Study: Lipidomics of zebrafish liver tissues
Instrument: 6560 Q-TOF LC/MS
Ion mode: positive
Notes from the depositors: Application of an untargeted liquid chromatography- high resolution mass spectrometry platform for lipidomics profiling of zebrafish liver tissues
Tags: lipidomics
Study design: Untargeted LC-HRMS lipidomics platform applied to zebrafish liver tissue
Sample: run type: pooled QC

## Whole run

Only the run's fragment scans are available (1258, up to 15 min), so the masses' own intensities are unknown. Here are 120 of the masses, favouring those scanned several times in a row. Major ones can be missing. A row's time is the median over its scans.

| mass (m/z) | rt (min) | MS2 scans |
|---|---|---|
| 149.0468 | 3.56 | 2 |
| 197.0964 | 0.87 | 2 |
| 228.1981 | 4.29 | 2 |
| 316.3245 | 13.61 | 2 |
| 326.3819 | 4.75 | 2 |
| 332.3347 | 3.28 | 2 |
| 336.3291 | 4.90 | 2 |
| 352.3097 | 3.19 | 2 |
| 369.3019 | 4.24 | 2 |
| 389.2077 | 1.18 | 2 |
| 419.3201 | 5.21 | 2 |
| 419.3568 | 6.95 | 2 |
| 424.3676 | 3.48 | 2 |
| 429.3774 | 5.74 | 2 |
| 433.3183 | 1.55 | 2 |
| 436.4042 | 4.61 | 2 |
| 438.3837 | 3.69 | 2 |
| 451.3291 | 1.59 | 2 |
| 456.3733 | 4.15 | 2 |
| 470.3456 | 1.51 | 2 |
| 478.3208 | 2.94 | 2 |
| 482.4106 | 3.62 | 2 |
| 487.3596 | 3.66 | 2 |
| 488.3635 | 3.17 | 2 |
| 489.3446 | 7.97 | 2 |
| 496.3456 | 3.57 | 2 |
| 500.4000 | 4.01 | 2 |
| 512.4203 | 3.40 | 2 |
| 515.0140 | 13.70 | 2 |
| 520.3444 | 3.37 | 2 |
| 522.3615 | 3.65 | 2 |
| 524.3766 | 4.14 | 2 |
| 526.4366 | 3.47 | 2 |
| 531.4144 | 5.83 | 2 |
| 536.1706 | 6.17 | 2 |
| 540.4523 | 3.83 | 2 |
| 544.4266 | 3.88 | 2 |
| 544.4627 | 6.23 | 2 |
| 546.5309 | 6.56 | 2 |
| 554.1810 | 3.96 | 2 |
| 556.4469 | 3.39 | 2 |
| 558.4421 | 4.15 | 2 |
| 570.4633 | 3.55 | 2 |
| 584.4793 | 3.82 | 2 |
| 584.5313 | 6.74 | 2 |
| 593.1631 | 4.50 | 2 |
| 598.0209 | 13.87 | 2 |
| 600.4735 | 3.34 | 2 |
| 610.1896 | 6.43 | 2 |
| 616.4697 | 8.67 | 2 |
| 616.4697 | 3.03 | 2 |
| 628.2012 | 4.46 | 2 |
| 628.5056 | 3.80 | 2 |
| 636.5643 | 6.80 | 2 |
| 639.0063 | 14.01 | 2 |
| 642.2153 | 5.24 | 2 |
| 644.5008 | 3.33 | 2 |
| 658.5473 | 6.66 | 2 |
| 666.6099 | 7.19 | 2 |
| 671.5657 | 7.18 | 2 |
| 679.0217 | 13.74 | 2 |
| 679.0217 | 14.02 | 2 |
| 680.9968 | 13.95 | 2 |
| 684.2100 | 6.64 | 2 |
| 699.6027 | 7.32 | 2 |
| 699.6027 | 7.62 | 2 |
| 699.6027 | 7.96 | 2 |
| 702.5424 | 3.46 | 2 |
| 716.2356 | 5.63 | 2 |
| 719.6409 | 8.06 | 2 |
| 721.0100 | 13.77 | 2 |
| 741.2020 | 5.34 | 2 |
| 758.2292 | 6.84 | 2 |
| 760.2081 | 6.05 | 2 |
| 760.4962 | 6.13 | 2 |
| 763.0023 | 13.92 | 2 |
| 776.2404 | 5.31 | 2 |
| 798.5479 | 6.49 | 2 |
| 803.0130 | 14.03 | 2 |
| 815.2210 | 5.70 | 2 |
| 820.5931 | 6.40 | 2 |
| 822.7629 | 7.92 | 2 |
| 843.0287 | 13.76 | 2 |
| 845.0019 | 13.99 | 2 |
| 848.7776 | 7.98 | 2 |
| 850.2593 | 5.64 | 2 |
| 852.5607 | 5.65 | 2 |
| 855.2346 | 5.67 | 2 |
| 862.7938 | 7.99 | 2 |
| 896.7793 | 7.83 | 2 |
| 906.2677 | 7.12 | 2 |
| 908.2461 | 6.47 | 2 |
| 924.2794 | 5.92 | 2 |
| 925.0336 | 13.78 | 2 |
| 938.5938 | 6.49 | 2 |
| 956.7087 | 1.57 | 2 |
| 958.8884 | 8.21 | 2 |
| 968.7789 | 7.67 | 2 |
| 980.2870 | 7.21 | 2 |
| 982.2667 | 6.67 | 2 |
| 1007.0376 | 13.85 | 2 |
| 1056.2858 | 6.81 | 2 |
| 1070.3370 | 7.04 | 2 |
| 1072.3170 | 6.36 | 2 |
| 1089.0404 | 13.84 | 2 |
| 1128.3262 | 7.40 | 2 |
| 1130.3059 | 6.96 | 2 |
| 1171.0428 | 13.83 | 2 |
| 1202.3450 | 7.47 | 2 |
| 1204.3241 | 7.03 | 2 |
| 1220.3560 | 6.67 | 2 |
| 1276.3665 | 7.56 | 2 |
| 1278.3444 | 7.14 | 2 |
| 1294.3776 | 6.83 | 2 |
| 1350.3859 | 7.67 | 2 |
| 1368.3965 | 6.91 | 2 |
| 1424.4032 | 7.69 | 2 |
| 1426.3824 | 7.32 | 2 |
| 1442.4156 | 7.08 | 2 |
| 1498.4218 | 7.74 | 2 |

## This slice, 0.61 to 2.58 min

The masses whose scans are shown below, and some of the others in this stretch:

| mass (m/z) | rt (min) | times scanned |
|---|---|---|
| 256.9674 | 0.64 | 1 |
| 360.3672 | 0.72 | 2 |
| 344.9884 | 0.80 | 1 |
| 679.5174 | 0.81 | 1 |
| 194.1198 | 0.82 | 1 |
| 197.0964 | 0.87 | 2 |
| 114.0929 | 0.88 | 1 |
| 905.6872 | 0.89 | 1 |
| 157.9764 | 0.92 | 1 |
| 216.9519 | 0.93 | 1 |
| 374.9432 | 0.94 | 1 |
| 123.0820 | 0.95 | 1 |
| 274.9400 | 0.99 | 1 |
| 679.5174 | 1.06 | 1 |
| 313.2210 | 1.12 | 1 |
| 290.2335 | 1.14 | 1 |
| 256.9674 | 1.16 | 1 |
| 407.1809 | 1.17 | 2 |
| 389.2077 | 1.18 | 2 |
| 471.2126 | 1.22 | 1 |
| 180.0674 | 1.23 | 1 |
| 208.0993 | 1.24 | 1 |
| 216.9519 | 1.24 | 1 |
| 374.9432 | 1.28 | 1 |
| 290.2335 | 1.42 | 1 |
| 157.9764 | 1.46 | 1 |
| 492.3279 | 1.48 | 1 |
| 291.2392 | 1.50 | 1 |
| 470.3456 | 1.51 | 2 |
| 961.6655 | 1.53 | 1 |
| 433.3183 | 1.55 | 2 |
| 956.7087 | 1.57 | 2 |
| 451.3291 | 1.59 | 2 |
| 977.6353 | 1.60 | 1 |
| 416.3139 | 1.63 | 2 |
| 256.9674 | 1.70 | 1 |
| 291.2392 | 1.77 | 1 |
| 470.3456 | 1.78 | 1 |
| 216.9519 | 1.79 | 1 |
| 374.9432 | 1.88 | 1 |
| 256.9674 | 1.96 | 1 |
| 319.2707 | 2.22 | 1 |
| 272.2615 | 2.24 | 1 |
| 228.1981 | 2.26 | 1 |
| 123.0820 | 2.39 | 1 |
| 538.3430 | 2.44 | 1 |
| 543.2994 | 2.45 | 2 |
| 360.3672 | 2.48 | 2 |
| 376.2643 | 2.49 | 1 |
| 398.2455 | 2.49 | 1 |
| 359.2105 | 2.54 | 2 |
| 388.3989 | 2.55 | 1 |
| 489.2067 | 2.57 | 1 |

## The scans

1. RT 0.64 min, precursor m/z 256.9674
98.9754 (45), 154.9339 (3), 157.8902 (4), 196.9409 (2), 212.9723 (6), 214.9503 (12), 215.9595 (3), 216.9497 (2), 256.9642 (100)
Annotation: Likely inorganic or metal-containing ion.

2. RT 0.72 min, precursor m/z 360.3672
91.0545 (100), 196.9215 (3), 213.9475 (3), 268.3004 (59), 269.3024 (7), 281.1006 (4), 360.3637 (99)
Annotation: Cetalkonium, CCCCCCCCCCCCCCCC[N+](C)(C)Cc1ccccc1 or a close isomer (C25H46N, [M]+). Class: Benzene and substituted derivatives.
Assigned peaks:
91.0545: C7H7+
268.3004: C18H38N+ (loss of C7H8)
360.3637: C25H46N+ (precursor)

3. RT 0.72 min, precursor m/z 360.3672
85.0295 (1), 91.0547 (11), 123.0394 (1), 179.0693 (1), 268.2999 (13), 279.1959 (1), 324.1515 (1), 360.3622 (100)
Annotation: [M]+ of C25H46N; a weak lead is Cetalkonium, CCCCCCCCCCCCCCCC[N+](C)(C)Cc1ccccc1 or something close to it. Class: Benzene and substituted derivatives.
Assigned peaks:
91.0547: C7H7+
268.2999: C18H38N+ (loss of C7H8)
360.3622: C25H46N+ (precursor)

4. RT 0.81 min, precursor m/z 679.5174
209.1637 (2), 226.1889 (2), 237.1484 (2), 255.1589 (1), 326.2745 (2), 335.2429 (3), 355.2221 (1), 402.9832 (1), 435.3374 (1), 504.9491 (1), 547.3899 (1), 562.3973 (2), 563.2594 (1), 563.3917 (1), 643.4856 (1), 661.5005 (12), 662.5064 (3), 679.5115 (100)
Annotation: [M+H]+ of C36H66N6O6; best candidate, uncertain: O=C1CCCCC(=O)NCCCCCCNC(=O)CCCCC(=O)NCCCCCCNC(=O)CCCCC(=O)NCCCCCCN1. This scan alone may not settle the call.
Possible structures for C36H66N6O6 [M+H]+ (probability):
O=C1CCCCC(=O)NCCCCCCNC(=O)CCCCC(=O)NCCCCCCNC(=O)CCCCC(=O)NCCCCCCN1 0.50
other 0.50
Assigned peaks:
209.1637: C12H21N2O+
237.1484: C14H21O3+
562.3973: C30H52N5O5+ (loss of C6H15NO)
563.3917: C29H51N6O5+ (loss of C7H16O)
643.4856: C36H63N6O4+ (loss of 2 H2O)
661.5005: C36H65N6O5+ (loss of H2O)
679.5115: C36H67N6O6+ (precursor)

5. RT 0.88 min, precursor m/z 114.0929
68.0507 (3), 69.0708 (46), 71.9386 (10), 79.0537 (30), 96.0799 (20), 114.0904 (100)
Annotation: [M+H]+ of C6H11NO; best candidate, uncertain: Caprolactam, OC1=NCCCCC1.
Possible structures for C6H11NO [M+H]+ (probability):
Caprolactam, OC1=NCCCCC1 0.70
other 0.30
Assigned peaks:
69.0708: C5H9+ (loss of CH3NO)
79.0537: C6H7+ (loss of H2O + NH3)
96.0799: C6H10N+ (loss of H2O)
114.0904: C6H12NO+ (precursor)

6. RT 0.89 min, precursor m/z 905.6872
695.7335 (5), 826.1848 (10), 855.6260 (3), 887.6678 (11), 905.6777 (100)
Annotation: Tentative composition C48H89N8O8+. Another ion of the same compound would help confirm this.

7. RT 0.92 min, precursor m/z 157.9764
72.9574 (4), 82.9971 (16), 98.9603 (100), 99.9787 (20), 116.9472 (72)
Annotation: Likely inorganic or metal-containing ion. This scan alone may not settle the call.

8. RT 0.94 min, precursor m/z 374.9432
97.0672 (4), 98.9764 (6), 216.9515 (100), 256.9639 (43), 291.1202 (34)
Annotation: Likely inorganic or metal-containing ion.

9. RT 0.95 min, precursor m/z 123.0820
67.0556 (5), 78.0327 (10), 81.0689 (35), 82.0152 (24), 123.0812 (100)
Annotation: Tentative composition C8H11O+.

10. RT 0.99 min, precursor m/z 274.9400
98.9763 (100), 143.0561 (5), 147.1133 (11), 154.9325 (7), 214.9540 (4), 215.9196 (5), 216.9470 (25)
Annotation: Likely inorganic or metal-containing ion.

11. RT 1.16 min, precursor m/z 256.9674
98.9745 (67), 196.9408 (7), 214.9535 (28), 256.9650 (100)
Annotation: Likely inorganic or metal-containing ion. This scan alone may not settle the call.

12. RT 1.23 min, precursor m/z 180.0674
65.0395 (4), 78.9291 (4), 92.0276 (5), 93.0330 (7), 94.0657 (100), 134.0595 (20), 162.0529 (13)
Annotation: [M+H]+ of C9H9NO3, probably 4-Acetamidobenzoic acid, CC(=O)Nc1ccc(C(=O)O)cc1.
Possible structures for C9H9NO3 [M+H]+ (probability):
4-Acetamidobenzoic acid, CC(=O)Nc1ccc(C(=O)O)cc1 0.72
other 0.28
Assigned peaks:
65.0395: C5H5+ (loss of C4H5NO3)
93.0330: C6H5O+ (loss of C3H5NO2)
94.0657: C6H8N+ (loss of C3H2O3)
134.0595: C8H8NO+ (loss of CH2O2)

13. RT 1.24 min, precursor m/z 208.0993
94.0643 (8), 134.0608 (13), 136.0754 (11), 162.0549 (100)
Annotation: Likely formula C11H13NO3 ([M+H]+, ion C11H14NO3+).
Possible structures for C11H13NO3 [M+H]+ (probability):
ethyl 3-acetyl-4-aminobenzoate, CCOC(=O)c1ccc(N)c(C(C)=O)c1 0.12
ethyl 4-oxo-4-pyridin-2-ylbutanoate, CCOC(=O)CCC(=O)c1ccccn1 0.04
other 0.84
Assigned peaks:
94.0643: C6H8N+ (loss of C5H6O3)
134.0608: C8H8NO+ (loss of C3H6O2)
136.0754: C8H10NO+ (loss of C3H4O2)
162.0549: C9H8NO2+ (loss of C2H6O)

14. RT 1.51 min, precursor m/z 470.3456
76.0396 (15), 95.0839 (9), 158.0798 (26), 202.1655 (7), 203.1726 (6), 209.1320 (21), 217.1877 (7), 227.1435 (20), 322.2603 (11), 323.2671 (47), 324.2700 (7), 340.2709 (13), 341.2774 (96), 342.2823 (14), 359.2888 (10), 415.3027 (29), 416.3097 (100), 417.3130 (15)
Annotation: Mass differences fit 3 H2O to 416.3097. By mass alone: 76.0396 C2H6NO2+.

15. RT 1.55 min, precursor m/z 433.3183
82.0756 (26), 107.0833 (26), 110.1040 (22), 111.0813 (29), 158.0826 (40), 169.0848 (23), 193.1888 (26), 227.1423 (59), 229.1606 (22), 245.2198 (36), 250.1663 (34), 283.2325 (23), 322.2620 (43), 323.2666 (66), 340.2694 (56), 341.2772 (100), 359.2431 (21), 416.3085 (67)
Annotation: By mass alone: 111.0813 C7H11O+.

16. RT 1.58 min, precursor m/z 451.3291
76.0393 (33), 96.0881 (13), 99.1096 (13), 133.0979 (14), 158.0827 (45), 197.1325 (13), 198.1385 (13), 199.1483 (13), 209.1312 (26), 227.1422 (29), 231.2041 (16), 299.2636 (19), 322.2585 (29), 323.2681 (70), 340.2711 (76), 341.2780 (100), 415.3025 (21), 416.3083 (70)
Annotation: Mass differences fit 2 H2O to 415.3025. By mass alone: 76.0393 C2H6NO2+.

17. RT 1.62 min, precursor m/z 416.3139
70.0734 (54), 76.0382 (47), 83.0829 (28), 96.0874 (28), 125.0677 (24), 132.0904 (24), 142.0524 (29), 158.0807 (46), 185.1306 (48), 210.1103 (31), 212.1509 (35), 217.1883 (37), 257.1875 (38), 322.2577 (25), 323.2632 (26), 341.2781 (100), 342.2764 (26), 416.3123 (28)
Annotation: Mass differences fit C2H5NO2 to 341.2781. By mass alone: 76.0382 C2H6NO2+.

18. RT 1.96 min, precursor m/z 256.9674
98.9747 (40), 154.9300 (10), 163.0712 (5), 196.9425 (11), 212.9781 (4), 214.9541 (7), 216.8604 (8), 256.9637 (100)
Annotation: Likely inorganic or metal-containing ion.

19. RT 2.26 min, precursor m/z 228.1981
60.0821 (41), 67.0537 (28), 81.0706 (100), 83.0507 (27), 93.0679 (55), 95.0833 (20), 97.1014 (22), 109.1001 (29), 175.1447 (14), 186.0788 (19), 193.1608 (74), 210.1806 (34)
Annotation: Composition C13H26NO2+; not identified further.

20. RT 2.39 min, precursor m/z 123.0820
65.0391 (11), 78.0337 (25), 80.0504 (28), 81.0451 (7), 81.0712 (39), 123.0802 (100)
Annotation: Composition C8H11O+; not identified further. This scan alone may not settle the call.

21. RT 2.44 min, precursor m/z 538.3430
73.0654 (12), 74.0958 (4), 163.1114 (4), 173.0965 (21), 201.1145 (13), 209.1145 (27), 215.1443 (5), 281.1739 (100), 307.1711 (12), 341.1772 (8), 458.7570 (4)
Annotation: Likely formula C29H44O8 ([M+NH4]+, ion C29H48NO8+). Class: Benzene and substituted derivatives.
Possible structures for C29H44O8 [M+NH4]+ (probability):
COCC(C)OCC(O)COc1ccc(C(C)(C)c2ccc(OCC(O)COC(C)COC)cc2)cc1 (in silico) 0.20
other 0.80
Assigned peaks:
73.0654: C4H9O+
163.1114: C11H15O+
173.0965: C12H13O+
201.1145: C13H15NO+•
281.1739: C16H25O4+

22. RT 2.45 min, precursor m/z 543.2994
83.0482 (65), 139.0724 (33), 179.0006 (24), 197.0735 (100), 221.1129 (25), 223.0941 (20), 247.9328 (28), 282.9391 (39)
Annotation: Composition C29H44NaO8+; not identified further. Another ion of the same compound would help confirm this.

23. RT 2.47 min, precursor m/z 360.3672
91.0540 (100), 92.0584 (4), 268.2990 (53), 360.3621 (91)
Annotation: Cetalkonium, CCCCCCCCCCCCCCCC[N+](C)(C)Cc1ccccc1 or a close isomer (C25H46N, [M]+). Class: Benzene and substituted derivatives.
Assigned peaks:
91.0540: C7H7+
268.2990: C18H38N+ (loss of C7H8)
360.3621: C25H46N+ (precursor)

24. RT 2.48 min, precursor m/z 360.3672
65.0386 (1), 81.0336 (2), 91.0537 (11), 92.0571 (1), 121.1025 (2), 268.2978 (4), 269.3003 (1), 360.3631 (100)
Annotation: Cetalkonium, CCCCCCCCCCCCCCCC[N+](C)(C)Cc1ccccc1 or a close isomer (C25H46N, [M]+). Class: Benzene and substituted derivatives.
Assigned peaks:
65.0386: C5H5+
91.0537: C7H7+
268.2978: C18H38N+ (loss of C7H8)
360.3631: C25H46N+ (precursor)

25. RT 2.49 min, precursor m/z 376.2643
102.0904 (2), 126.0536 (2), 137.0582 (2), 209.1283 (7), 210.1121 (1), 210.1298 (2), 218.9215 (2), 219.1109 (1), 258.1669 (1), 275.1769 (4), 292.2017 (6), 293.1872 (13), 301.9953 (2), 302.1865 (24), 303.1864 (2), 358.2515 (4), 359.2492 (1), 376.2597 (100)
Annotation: [M+H]+ of C21H33N3O3, probably CC(C)(C)C(=O)Nc1cc(NC(=O)C(C)(C)C)cc(NC(=O)C(C)(C)C)c1.
Possible structures for C21H33N3O3 [M+H]+ (probability):
CC(C)(C)C(=O)Nc1cc(NC(=O)C(C)(C)C)cc(NC(=O)C(C)(C)C)c1 0.74
other 0.26
Assigned peaks:
102.0904: C5H12NO+ (*NC(=O)C(C)(C)C)
209.1283: C11H17N2O2+ (loss of C10H17NO)
210.1121: C11H16NO3+ (loss of C10H18N2)
275.1769: C16H23N2O2+ (*c1cc(NC(=O)C(C)(C)C)cc(NC(=O)C(C)(C)C)c1)
292.2017: C16H26N3O2+ (*Nc1cc(NC(=O)C(C)(C)C)cc(NC(=O)C(C)(C)C)c1)
293.1872: C16H25N2O3+ (loss of C5H9N)
302.1865: C17H24N3O2+ (loss of C4H10O)
376.2597: C21H34N3O3+ (precursor)

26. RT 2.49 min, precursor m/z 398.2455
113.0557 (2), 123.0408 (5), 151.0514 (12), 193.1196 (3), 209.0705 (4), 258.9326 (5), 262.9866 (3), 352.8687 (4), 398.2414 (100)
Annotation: Appears at about the same time as scan 25, and the two masses fit one molecule, C21H33N3O3, as [M+H]+ there and [M+Na]+ here. [M+Na]+ of C21H33N3O3, probably CC(C)(C)C(=O)Nc1cc(NC(=O)C(C)(C)C)cc(NC(=O)C(C)(C)C)c1. Another ion of the same compound would help confirm this.
Assigned peaks:
123.0408: C5H8NaO2+
193.1196: C10H18NaO2+
209.0705: C13H9N2O+
398.2414: C21H33N3NaO3+ (precursor)

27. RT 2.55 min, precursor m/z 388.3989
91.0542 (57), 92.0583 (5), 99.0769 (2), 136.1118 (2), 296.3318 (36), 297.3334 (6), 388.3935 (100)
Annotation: N-Benzyldimethylstearyl ammonium, CCCCCCCCCCCCCCCCCC[N+](C)(C)Cc1ccccc1 or a close isomer (C27H50N, [M]+). Class: Benzene and substituted derivatives.
Assigned peaks:
91.0542: C7H7+
296.3318: C20H42N+ (loss of C7H8)
388.3935: C27H50N+ (precursor)

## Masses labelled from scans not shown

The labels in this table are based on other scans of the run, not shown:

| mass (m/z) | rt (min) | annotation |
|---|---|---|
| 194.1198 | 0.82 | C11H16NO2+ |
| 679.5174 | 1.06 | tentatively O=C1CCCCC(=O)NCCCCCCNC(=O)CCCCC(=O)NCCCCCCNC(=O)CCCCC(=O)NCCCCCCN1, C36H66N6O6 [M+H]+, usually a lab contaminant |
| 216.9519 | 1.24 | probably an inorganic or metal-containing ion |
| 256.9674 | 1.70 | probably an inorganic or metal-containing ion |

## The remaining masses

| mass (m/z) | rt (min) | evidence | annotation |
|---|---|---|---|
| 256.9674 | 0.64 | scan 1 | probably an inorganic or metal-containing ion |
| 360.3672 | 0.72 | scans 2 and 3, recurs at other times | Cetalkonium or an isomer, C25H46N [M]+, usually a lab contaminant (perhaps background, or a peak's tail) |
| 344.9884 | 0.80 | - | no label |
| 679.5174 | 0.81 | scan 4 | tentatively O=C1CCCCC(=O)NCCCCCCNC(=O)CCCCC(=O)NCCCCCCNC(=O)CCCCC(=O)NCCCCCCN1, C36H66N6O6 [M+H]+, usually a lab contaminant |
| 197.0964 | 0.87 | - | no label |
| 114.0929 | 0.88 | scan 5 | tentatively Caprolactam, C6H11NO [M+H]+, usually a lab contaminant |
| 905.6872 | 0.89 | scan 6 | tentatively C48H89N8O8+ |
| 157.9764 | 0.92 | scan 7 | probably an inorganic or metal-containing ion |
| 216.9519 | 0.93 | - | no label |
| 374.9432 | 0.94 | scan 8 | probably an inorganic or metal-containing ion |
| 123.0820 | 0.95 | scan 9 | tentatively C8H11O+ |
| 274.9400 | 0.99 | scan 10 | probably an inorganic or metal-containing ion |
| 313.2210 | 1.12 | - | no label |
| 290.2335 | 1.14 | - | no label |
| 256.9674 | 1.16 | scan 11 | probably an inorganic or metal-containing ion |
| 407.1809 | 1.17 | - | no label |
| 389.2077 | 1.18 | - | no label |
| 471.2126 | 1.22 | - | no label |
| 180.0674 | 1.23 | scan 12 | likely 4-Acetamidobenzoic acid, C9H9NO3 [M+H]+ |
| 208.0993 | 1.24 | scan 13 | probably C11H13NO3 [M+H]+ |
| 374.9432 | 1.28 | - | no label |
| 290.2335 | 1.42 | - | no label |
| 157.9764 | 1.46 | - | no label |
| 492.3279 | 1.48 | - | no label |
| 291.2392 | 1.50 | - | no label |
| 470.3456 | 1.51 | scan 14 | no label |
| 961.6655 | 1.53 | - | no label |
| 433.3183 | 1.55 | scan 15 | no label |
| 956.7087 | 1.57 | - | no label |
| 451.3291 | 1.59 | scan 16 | no label |
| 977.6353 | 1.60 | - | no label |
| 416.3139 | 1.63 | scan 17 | no label |
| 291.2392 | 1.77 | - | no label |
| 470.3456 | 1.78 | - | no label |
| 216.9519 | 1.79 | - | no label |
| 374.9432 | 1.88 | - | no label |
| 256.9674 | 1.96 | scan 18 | probably an inorganic or metal-containing ion |
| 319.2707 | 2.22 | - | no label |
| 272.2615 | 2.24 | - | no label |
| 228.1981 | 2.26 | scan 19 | probably C13H26NO2+ |
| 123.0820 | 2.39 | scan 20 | probably C8H11O+ |
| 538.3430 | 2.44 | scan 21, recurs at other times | probably C29H44O8 [M+NH4]+ (perhaps background, or a peak's tail) |
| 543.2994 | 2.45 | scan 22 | probably C29H44NaO8+ |
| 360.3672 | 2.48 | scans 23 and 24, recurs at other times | Cetalkonium or an isomer, C25H46N [M]+, usually a lab contaminant (perhaps background, or a peak's tail) |
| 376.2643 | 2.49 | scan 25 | likely CC(C)(C)C(=O)Nc1cc(NC(=O)C(C)(C)C)cc(NC(=O)C(C)(C)C)c1, C21H33N3O3 [M+H]+, usually a lab contaminant |
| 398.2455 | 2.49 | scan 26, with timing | probably [M+Na]+ of the molecule that gives 376.2643 (C21H33N3O3), usually a lab contaminant |
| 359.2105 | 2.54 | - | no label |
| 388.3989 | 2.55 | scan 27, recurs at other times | N-Benzyldimethylstearyl ammonium or an isomer, C27H50N [M]+, usually a lab contaminant (perhaps background, or a peak's tail) |
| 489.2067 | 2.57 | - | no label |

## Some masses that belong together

- At 2.49 min, 2 masses probably come from one molecule, likely CC(C)(C)C(=O)Nc1cc(NC(=O)C(C)(C)C)cc(NC(=O)C(C)(C)C)c1 (C21H33N3O3), usually a lab contaminant: 376.2643 [M+H]+ and 398.2455 [M+Na]+.